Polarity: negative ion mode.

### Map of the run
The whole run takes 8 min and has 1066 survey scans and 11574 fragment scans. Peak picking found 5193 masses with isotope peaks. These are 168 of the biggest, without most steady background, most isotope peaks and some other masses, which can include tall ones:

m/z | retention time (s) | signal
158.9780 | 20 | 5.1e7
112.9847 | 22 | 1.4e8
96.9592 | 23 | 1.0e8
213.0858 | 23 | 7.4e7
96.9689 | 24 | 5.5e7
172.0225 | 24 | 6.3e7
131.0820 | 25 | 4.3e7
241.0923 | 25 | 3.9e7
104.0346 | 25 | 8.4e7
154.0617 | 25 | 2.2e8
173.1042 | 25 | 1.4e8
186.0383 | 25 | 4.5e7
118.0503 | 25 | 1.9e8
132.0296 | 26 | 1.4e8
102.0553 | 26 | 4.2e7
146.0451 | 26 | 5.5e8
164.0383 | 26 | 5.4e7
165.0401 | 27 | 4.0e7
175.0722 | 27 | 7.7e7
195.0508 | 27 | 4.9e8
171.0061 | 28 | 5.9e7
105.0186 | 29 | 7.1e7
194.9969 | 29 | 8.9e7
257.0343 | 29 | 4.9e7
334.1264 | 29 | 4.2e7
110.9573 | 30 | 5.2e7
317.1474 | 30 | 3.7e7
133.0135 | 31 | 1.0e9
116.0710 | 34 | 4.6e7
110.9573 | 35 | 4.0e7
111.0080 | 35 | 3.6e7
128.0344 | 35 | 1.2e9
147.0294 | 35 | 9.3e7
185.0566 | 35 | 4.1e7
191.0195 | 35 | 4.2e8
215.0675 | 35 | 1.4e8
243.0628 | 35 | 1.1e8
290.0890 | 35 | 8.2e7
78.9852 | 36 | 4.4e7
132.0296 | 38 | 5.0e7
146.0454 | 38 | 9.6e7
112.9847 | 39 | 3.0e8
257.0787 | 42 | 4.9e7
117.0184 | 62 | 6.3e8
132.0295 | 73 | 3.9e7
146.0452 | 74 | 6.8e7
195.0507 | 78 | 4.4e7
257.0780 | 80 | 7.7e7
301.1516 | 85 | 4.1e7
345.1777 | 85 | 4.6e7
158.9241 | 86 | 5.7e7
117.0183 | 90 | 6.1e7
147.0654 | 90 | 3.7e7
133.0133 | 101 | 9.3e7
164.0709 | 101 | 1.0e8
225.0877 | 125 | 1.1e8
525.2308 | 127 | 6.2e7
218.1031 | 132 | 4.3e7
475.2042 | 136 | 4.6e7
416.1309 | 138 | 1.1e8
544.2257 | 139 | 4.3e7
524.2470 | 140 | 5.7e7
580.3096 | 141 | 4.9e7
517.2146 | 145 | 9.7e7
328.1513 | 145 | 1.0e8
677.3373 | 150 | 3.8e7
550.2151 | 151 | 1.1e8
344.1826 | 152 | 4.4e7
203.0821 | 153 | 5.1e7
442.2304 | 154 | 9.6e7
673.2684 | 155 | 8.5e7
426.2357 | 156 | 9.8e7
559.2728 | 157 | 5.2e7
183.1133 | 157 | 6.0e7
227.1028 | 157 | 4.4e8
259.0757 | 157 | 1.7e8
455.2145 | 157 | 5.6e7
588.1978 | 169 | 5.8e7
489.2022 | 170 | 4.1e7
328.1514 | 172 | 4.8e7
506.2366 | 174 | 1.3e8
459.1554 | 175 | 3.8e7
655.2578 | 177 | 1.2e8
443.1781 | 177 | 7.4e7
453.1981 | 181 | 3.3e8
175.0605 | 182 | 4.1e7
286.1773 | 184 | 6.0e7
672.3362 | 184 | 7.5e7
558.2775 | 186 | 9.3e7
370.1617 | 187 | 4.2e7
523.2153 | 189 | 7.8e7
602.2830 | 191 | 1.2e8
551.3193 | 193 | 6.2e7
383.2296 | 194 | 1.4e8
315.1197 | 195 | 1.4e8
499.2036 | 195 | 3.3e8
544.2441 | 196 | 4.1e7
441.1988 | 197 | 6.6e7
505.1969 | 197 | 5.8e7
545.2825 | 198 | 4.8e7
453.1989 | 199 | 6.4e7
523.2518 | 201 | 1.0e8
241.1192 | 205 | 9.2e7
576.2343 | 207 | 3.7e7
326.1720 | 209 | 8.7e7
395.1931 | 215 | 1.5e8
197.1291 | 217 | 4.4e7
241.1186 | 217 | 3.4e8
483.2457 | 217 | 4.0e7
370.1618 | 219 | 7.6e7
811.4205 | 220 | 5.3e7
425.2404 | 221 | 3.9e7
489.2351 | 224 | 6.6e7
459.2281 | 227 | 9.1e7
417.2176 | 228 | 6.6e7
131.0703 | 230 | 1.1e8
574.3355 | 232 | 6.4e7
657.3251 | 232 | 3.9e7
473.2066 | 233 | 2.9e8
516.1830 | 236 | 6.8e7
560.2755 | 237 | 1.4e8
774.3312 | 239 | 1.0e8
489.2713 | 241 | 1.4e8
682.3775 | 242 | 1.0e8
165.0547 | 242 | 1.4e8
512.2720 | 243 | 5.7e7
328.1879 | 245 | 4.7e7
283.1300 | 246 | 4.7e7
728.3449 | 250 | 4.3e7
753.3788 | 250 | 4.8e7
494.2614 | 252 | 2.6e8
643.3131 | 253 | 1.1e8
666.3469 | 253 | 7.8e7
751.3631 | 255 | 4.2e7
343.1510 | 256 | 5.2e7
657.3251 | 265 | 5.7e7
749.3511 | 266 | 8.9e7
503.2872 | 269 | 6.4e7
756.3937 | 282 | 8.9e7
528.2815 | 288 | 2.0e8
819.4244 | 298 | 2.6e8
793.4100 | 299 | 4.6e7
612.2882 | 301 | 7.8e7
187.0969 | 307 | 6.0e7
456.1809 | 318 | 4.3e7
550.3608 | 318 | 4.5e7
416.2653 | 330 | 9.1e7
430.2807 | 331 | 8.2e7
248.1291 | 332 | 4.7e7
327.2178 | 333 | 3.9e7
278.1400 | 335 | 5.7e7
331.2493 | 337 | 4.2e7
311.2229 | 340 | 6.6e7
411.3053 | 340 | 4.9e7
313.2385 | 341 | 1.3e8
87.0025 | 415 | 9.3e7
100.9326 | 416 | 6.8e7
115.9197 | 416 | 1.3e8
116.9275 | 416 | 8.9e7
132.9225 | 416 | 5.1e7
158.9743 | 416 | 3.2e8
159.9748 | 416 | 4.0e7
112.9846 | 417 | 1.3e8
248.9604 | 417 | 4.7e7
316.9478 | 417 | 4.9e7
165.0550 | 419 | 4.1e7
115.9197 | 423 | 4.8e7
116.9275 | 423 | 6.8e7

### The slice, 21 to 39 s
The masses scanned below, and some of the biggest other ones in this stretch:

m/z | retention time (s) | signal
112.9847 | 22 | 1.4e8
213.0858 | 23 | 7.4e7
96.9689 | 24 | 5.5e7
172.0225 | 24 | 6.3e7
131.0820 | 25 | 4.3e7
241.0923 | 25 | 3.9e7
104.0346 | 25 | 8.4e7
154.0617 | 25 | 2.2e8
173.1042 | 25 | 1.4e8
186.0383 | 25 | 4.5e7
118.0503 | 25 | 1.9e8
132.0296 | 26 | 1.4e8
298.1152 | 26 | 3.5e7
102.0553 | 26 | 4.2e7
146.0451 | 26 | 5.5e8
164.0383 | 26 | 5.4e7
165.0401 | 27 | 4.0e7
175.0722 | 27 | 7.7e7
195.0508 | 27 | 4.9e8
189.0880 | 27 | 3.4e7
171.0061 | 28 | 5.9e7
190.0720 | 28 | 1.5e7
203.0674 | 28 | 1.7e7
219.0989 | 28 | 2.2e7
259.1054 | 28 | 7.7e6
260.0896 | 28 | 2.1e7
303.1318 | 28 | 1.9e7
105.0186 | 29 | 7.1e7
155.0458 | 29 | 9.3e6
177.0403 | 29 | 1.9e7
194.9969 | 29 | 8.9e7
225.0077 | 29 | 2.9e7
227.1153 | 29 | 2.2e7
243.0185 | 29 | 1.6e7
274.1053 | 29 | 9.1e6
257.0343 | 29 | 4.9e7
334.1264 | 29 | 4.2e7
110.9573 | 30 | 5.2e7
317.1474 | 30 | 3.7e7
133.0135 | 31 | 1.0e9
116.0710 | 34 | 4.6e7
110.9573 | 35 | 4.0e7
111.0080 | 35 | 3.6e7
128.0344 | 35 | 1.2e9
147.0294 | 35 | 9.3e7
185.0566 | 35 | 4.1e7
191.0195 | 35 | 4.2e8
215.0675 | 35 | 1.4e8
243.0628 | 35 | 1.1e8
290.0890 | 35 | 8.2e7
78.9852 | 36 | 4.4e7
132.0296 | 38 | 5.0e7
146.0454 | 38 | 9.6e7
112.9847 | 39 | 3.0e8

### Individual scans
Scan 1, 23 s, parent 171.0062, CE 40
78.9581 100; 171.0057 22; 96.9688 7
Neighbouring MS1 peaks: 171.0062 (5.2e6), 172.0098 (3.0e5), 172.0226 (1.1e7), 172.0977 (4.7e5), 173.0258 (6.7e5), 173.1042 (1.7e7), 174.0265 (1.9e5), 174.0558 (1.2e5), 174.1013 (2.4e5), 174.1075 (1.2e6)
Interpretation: Ion C3H8O6P-, likely [M-H]- of C3H9O6P; structure open. Confidence 0.96.
Ranked candidates for C3H9O6P [M-H]-: Glycerol 3-phosphate, O=P(O)(O)OCC(O)CO, p=0.27 | Glycerol 2-phosphate, O=P(O)(O)OC(CO)CO, p=0.23 | none of these, p=0.50
Peak formulas, by exact mass: 78.9581 O3P- | 96.9688 H2O4P- | 171.0057 C3H8O6P- (precursor)

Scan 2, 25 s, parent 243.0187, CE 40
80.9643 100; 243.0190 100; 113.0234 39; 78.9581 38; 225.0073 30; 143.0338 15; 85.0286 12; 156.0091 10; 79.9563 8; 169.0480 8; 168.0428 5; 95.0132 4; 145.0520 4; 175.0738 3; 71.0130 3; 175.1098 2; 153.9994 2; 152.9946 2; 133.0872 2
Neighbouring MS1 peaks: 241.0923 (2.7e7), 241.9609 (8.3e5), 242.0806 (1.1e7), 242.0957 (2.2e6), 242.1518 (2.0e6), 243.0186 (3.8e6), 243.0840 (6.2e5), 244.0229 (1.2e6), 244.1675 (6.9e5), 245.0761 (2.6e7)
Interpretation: Losses from the precursor: H2O to 225.0073, C6H10O5 to 80.9643. By mass alone: 113.0234 C5H5O3-, 85.0286 C4H5O2-. Commonly read as 113.0234 (hexuronic acid or hexose fragment), though other structures fit.

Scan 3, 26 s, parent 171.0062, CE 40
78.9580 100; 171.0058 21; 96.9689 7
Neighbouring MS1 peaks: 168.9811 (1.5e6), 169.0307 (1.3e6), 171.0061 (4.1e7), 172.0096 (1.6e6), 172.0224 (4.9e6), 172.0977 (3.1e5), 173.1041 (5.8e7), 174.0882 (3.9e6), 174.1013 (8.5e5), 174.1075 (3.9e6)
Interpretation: Ion C3H8O6P-, likely [M-H]- of C3H9O6P; structure open. Confidence 0.96.
Ranked candidates for C3H9O6P [M-H]-: Glycerol 3-phosphate, O=P(O)(O)OCC(O)CO, p=0.27 | Glycerol 2-phosphate, O=P(O)(O)OC(CO)CO, p=0.23 | none of these, p=0.50
Peak formulas, by exact mass: 78.9580 O3P- | 96.9689 H2O4P- | 171.0058 C3H8O6P- (precursor)

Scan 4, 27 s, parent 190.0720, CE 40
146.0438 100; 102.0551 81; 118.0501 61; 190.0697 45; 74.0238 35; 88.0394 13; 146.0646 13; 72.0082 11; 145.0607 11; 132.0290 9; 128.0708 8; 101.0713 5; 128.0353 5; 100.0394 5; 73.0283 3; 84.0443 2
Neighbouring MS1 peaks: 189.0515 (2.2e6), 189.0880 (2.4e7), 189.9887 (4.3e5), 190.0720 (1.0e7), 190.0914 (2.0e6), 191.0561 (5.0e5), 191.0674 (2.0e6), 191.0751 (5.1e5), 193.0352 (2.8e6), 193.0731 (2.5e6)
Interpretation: Ion formula C7H12NO5-; adduct and structure open. Confidence 1.00. Class: Carboxylic acids and derivatives.
Peak formulas, by exact mass: 72.0082 C2H2NO2- | 74.0238 C2H4NO2- | 88.0394 C3H6NO2- | 100.0394 C4H6NO2- | 102.0551 C4H8NO2- | 118.0501 C4H8NO3- | 128.0353 C5H6NO3- | 128.0708 C6H10NO2- | 132.0290 C4H6NO4- | 146.0438 C5H8NO4- | 190.0697 C7H12NO5- (precursor)

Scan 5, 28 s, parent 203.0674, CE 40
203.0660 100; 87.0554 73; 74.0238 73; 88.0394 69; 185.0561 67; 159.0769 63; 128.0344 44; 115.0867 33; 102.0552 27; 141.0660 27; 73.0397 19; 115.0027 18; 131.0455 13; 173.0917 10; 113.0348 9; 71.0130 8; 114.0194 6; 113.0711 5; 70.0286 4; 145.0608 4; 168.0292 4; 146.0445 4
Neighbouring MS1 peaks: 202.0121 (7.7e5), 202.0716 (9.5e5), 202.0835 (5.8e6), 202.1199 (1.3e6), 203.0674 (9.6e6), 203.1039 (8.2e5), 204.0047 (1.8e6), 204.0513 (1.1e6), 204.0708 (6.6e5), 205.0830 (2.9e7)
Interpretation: Ion formula C7H11N2O5-; adduct and structure open. Confidence 1.00. Class: Carboxylic acids and derivatives.
Peak formulas, by exact mass: 70.0286 C3H4NO- | 71.0130 C3H3O2- | 73.0397 C2H5N2O- | 74.0238 C2H4NO2- | 87.0554 C3H7N2O- | 88.0394 C3H6NO2- | 102.0552 C4H8NO2- | 113.0348 C4H5N2O2- | 113.0711 C5H9N2O- | 114.0194 C4H4NO3- | 115.0027 C4H3O4- | 115.0867 C5H11N2O- | 128.0344 C5H6NO3- | 131.0455 C4H7N2O3- | 141.0660 C6H9N2O2- | 145.0608 C5H9N2O3- | 146.0445 C5H8NO4- | 159.0769 C6H11N2O3- | 168.0292 C7H6NO4- | 185.0561 C7H9N2O4- | 203.0660 C7H11N2O5- (precursor)

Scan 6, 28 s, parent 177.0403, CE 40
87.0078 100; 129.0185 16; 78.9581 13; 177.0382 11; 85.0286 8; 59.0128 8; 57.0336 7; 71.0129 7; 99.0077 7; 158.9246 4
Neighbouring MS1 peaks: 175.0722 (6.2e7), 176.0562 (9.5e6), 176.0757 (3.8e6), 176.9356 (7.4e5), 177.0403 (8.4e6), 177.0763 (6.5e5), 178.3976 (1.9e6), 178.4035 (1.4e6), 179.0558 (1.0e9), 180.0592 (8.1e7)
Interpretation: [M-H]-, C6H10O6, O=C(O)C(=O)CC(O)C(O)CO, 2-keto-3-deoxy-d-gluconic acid [level 2]. Belongs to Organic acids and derivatives / Keto acids and derivatives.
Peak formulas, by exact mass: 57.0336 C3H5O- | 59.0128 C2H3O2- acetate or sugar cross-ring ion | 71.0129 C3H3O2- | 85.0286 C4H5O2- | 87.0078 C3H3O3- | 129.0185 C5H5O4- | 177.0382 C6H9O6- (precursor)

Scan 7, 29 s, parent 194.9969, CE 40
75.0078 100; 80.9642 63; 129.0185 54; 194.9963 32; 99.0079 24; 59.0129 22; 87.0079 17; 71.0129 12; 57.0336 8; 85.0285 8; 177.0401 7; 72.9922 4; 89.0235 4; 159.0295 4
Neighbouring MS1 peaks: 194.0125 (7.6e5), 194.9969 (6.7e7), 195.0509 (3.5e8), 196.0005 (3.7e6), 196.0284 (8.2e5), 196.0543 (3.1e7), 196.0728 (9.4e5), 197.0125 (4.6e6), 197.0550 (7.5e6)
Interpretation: Ion C5H7O6S-, likely [M-H]- of C5H8O6S; structure open. Confidence 0.86. The spectrum may be mixed.
Peak formulas, by exact mass: 57.0336 C3H5O- | 59.0129 C2H3O2- | 71.0129 C3H3O2- | 72.9922 C2HO3- | 75.0078 C2H3O3- | 80.9642 HO3S- | 85.0285 C4H5O2- | 87.0079 C3H3O3- | 89.0235 C3H5O3- | 99.0079 C4H3O3- | 129.0185 C5H5O4- | 194.9963 C5H7O6S- (precursor)

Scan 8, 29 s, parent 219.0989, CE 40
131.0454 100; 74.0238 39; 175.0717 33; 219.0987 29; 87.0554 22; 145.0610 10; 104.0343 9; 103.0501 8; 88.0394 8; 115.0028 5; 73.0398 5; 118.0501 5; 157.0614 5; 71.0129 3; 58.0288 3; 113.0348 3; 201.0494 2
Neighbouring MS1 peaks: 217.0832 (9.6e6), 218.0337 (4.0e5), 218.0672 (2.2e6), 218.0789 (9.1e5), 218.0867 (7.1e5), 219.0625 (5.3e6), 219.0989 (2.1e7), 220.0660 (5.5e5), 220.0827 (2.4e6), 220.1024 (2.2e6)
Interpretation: Ion formula C8H15N2O5-; adduct and structure open. Confidence 1.00. Class: Carboxylic acids and derivatives.
Peak formulas, by exact mass: 73.0398 C2H5N2O- | 74.0238 C2H4NO2- | 87.0554 C3H7N2O- | 88.0394 C3H6NO2- | 103.0501 C3H7N2O2- | 104.0343 C3H6NO3- | 115.0028 C4H3O4- | 118.0501 C4H8NO3- | 131.0454 C4H7N2O3- | 145.0610 C5H9N2O3- | 157.0614 C6H9N2O3- | 175.0717 C6H11N2O4- | 219.0987 C8H15N2O5- (precursor)

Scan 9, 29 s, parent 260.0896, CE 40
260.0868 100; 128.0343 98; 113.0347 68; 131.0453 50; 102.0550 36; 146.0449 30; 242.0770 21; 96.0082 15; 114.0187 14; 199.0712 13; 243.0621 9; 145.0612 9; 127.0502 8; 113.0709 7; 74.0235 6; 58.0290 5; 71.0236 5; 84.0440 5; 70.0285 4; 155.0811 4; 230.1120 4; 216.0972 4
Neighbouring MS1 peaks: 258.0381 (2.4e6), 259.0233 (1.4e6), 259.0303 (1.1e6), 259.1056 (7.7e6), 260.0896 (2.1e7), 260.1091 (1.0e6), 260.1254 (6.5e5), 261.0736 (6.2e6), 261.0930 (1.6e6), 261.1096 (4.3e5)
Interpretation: Ion formula C9H14N3O6-; adduct and structure open. Confidence 1.00. Class: Carboxylic acids and derivatives.
Peak formulas, by exact mass: 58.0290 C2H4NO- | 70.0285 C3H4NO- | 71.0236 C2H3N2O- | 74.0235 C2H4NO2- | 84.0440 C4H6NO- | 96.0082 C4H2NO2- | 102.0550 C4H8NO2- | 113.0347 C4H5N2O2- | 113.0709 C5H9N2O- | 114.0187 C4H4NO3- | 127.0502 C5H7N2O2- | 128.0343 C5H6NO3- | 131.0453 C4H7N2O3- | 145.0612 C5H9N2O3- | 146.0449 C5H8NO4- | 155.0811 C7H11N2O2- | 199.0712 C8H11N2O4- | 242.0770 C9H12N3O5- | 243.0621 C9H11N2O6- | 260.0868 C9H14N3O6- (precursor)

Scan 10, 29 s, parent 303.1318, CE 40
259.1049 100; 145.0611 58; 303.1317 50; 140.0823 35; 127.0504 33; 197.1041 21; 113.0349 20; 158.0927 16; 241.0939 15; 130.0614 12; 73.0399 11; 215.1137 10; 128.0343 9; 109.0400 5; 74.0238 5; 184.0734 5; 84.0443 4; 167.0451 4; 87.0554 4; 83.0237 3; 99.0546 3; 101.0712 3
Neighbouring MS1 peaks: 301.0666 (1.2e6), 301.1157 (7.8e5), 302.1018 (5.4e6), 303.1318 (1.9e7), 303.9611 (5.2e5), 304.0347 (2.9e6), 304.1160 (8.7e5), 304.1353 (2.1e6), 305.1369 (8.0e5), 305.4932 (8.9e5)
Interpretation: Ion formula probably C11H19N4O6-. Confidence 0.58.
Peak formulas, by exact mass: 73.0399 C2H5N2O- | 74.0238 C2H4NO2- | 84.0443 C4H6NO- | 109.0400 C5H5N2O- | 113.0349 C4H5N2O2- | 127.0504 C5H7N2O2- | 128.0343 C5H6NO3- | 130.0614 C4H8N3O2- | 140.0823 C6H10N3O- | 145.0611 C5H9N2O3- | 158.0927 C6H12N3O2- | 167.0451 C7H7N2O3- | 215.1137 C8H15N4O3- | 303.1317 C11H19N4O6- (precursor)

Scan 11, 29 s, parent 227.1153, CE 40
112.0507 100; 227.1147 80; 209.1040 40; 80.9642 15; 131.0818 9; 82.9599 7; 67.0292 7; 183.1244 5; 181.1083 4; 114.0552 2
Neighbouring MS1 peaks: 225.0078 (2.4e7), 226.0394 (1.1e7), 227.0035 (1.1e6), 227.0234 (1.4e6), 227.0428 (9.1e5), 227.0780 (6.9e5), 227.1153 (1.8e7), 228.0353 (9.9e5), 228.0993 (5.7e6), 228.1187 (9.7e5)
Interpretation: Losses from the precursor: H2O to 209.1040. Ranked ion formulas (unconfirmed): C9H15N4O3- 0.87; C7H20N2O4P- 0.11. The first would be C9H16N4O3 as [M-H]-. If C9H15N4O3-: assigned ions: 209.1040 C9H13N4O2-, 183.1244 C8H15N4O-, 131.0818 C5H11N2O2-, 112.0507 C4H6N3O-, 67.0292 C3H3N2-.

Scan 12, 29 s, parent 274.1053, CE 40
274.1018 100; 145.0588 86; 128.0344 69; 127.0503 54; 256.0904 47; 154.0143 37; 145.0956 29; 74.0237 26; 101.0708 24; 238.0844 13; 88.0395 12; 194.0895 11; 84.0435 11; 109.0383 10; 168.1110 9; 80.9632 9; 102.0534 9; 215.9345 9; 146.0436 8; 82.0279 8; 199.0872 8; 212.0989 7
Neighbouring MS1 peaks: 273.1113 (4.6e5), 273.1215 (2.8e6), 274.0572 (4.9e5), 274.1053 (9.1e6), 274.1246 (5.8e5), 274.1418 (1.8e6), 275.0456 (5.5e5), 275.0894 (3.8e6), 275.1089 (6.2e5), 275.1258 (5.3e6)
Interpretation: Ion formula C10H16N3O6-; adduct and structure open. Confidence 0.98. Class: Carboxylic acids and derivatives.
Peak formulas, by exact mass: 74.0237 C2H4NO2- | 82.0279 C4H4NO- | 84.0435 C4H6NO- | 88.0395 C3H6NO2- | 101.0708 C4H9N2O- | 127.0503 C5H7N2O2- | 128.0344 C5H6NO3- | 145.0956 C6H13N2O2- | 146.0436 C5H8NO4- | 154.0143 C6H4NO4- | 256.0904 C10H14N3O5- | 274.1018 C10H16N3O6- (precursor)

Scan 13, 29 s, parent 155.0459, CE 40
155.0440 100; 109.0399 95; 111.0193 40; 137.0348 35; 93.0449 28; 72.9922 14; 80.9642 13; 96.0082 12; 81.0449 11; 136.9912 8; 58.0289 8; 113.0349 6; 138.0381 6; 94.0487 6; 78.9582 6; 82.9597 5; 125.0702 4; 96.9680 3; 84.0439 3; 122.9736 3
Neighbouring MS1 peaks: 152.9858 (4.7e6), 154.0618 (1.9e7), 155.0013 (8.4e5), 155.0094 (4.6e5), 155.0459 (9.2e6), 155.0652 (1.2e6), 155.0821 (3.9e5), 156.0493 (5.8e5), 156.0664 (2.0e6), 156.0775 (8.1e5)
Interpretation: Ion formula C6H7N2O3-; adduct and structure open. Confidence 1.00. Class: Azoles.
Peak formulas, by exact mass: 58.0289 C2H4NO- | 72.9922 C2HO3- | 81.0449 C4H5N2- | 93.0449 C5H5N2- | 96.0082 C4H2NO2- | 109.0399 C5H5N2O- | 111.0193 C4H3N2O2- | 113.0349 C4H5N2O2- | 137.0348 C6H5N2O2- | 155.0440 C6H7N2O3- (precursor)

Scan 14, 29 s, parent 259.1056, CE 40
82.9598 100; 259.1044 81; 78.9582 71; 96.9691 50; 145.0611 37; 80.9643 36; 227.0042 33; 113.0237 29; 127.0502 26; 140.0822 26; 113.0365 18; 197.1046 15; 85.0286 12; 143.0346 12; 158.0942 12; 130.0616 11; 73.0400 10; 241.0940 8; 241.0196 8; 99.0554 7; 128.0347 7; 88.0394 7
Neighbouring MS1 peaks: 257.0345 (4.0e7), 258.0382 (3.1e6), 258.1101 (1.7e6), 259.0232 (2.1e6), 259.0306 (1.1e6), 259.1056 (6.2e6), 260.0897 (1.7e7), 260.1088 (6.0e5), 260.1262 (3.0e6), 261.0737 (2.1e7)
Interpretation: Ion formula C9H15N4O5-; adduct and structure open. Another ion of the same compound would help confirm this.

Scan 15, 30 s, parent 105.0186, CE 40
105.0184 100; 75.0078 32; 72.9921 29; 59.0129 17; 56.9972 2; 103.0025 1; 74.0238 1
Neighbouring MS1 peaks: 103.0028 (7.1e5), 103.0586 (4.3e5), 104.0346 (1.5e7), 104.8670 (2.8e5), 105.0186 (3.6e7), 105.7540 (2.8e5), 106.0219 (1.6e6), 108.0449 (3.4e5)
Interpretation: Ion formula probably C3H5O4-. Confidence 0.85.
Peak formulas, by exact mass: 56.9972 C2HO2- | 59.0129 C2H3O2- | 72.9921 C2HO3- | 75.0078 C2H3O3- | 105.0184 C3H5O4- (precursor)

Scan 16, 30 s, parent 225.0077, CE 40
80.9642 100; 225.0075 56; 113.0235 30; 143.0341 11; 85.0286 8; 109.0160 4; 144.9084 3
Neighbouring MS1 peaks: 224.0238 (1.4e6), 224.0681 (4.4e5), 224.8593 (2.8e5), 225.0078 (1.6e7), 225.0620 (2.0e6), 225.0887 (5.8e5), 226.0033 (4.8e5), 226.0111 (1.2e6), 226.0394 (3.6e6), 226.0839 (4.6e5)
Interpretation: Ion C6H9O7S-, likely [M-H]- of C6H10O7S; structure open. Confidence 0.93.
Peak formulas, by exact mass: 80.9642 HO3S- | 85.0286 C4H5O2- | 113.0235 C5H5O3- | 143.0341 C6H7O4- | 225.0075 C6H9O7S- (precursor)

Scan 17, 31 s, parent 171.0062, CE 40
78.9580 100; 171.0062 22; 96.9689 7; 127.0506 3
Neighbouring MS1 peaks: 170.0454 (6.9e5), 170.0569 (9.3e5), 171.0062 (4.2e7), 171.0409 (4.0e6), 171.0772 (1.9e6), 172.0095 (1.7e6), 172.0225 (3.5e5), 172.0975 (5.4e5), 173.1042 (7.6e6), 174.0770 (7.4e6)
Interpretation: Ion C3H8O6P-, likely [M-H]- of C3H9O6P; structure open. Confidence 1.00.
Ranked candidates for C3H9O6P [M-H]-: Glycerol 3-phosphate, O=P(O)(O)OCC(O)CO, p=0.18 | Glycerol 2-phosphate, O=P(O)(O)OC(CO)CO, p=0.18 | none of these, p=0.64
Peak formulas, by exact mass: 78.9580 O3P- | 96.9689 H2O4P- | 171.0062 C3H8O6P- (precursor)

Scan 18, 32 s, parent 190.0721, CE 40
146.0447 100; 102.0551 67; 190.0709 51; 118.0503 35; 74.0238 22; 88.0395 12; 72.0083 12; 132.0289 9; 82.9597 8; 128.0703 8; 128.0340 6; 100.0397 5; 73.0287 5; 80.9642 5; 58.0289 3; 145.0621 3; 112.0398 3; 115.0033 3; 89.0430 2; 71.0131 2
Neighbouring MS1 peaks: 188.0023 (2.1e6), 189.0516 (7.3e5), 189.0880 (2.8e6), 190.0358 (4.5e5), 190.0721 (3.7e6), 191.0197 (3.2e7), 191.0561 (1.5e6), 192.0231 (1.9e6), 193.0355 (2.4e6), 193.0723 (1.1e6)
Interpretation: Ion formula C7H12NO5-; adduct and structure open. Confidence 1.00. Class: Carboxylic acids and derivatives.
Peak formulas, by exact mass: 72.0083 C2H2NO2- | 73.0287 C3H5O2- | 74.0238 C2H4NO2- | 88.0395 C3H6NO2- | 100.0397 C4H6NO2- | 102.0551 C4H8NO2- | 118.0503 C4H8NO3- | 128.0340 C5H6NO3- | 128.0703 C6H10NO2- | 132.0289 C4H6NO4- | 146.0447 C5H8NO4- | 190.0709 C7H12NO5- (precursor)

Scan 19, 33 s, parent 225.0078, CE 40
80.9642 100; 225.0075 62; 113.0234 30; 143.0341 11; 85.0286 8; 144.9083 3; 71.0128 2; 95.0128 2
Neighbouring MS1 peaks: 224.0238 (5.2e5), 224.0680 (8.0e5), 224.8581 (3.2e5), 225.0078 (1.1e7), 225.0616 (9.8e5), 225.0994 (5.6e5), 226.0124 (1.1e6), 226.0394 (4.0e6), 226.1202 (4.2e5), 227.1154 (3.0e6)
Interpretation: Ion C6H9O7S-, likely [M-H]- of C6H10O7S; structure open. Confidence 0.93.
Peak formulas, by exact mass: 80.9642 HO3S- | 85.0286 C4H5O2- | 113.0234 C5H5O3- | 143.0341 C6H7O4- | 225.0075 C6H9O7S- (precursor)

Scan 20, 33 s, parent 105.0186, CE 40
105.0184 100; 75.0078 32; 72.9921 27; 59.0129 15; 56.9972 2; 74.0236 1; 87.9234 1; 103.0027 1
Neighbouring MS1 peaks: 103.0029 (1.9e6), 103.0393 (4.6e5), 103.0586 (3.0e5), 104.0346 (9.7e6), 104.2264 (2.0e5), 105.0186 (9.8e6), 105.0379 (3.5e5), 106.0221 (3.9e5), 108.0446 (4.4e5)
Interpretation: Ion formula probably C3H5O4-. Confidence 0.85.
Peak formulas, by exact mass: 56.9972 C2HO2- | 59.0129 C2H3O2- | 72.9921 C2HO3- | 75.0078 C2H3O3- | 105.0184 C3H5O4- (precursor)

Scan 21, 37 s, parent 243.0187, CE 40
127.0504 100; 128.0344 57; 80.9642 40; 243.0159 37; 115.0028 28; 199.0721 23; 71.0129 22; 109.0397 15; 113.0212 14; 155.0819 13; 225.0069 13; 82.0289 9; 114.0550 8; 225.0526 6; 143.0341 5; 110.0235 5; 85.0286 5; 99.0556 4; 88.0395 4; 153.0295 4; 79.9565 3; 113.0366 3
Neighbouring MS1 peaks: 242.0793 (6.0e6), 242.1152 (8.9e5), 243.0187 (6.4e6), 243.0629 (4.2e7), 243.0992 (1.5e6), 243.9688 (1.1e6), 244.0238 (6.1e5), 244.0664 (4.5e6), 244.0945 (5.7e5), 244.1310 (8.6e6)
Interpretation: Ion C6H11O8S-, likely [M-H]- of C6H12O8S; structure open. The spectrum may be mixed.

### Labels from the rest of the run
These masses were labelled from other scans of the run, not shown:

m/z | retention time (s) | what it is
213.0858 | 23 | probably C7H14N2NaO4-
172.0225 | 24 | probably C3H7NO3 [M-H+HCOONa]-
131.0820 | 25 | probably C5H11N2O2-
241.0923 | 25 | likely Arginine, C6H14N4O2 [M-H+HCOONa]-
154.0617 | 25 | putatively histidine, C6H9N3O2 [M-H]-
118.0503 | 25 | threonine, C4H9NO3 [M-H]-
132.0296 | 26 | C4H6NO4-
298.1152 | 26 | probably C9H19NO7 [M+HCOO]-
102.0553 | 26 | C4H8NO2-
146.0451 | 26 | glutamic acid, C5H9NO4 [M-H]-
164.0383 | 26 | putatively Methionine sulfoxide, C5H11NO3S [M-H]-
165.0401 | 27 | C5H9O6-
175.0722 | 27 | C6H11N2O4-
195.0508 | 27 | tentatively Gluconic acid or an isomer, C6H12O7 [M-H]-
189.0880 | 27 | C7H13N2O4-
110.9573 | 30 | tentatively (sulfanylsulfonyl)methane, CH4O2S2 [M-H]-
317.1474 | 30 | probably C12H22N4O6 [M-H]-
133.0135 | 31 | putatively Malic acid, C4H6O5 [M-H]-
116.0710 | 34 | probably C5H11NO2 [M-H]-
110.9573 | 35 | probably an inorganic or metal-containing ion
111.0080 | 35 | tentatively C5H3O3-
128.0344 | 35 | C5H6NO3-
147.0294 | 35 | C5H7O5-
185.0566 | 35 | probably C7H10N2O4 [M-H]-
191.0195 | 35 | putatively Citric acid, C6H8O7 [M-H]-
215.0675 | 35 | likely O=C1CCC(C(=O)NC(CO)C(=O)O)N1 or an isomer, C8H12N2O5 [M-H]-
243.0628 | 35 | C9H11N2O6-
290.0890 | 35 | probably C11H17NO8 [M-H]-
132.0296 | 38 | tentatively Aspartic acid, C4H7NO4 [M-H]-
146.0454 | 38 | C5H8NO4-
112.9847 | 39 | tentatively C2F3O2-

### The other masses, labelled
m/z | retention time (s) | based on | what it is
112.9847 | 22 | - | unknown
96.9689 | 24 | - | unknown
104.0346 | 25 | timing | probably [M-H]- of the molecule that gives 172.0225 (C3H7NO3)
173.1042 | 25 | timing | probably [M-H]- of the molecule that gives 241.0923 (likely Arginine)
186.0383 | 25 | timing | probably [M-H+HCOONa]- of the molecule that gives 118.0503 (threonine)
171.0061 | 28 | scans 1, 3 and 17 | probably C3H9O6P [M-H]-
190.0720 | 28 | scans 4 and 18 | C7H12NO5-
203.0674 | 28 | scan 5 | C7H11N2O5-
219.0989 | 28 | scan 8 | C8H15N2O5-
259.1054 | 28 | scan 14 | probably C9H15N4O5-
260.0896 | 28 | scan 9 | C9H14N3O6-
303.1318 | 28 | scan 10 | tentatively C11H19N4O6-
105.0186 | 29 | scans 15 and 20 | tentatively C3H5O4-
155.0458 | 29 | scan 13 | C6H7N2O3-
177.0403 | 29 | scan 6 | putatively 2-keto-3-deoxy-d-gluconic acid, C6H10O6 [M-H]-
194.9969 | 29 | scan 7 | probably C5H8O6S [M-H]- (the spectrum may be mixed)
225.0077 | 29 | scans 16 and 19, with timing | probably [M-H-H2O]- of the molecule that gives 243.0185 (C6H12O8S)
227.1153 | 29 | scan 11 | unknown
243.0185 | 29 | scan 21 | probably C6H12O8S [M-H]- (the spectrum may be mixed)
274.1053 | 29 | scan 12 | C10H16N3O6-
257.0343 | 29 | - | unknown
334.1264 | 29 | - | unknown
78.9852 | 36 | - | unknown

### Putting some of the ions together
- At 24 s, 2 masses probably come from one molecule, C3H7NO3: 172.0225 [M-H+HCOONa]- and 104.0346 [M-H]-.
- At 25 s, 2 masses probably come from one molecule, likely Arginine (C6H14N4O2): 241.0923 [M-H+HCOONa]- and 173.1042 [M-H]-.
- At 25 s, 2 masses probably come from one molecule, threonine (C4H9NO3): 118.0503 [M-H]- and 186.0383 [M-H+HCOONa]-.
- At 29 s, 2 masses probably come from one molecule, C6H12O8S: 243.0185 [M-H]- and 225.0077 [M-H-H2O]-.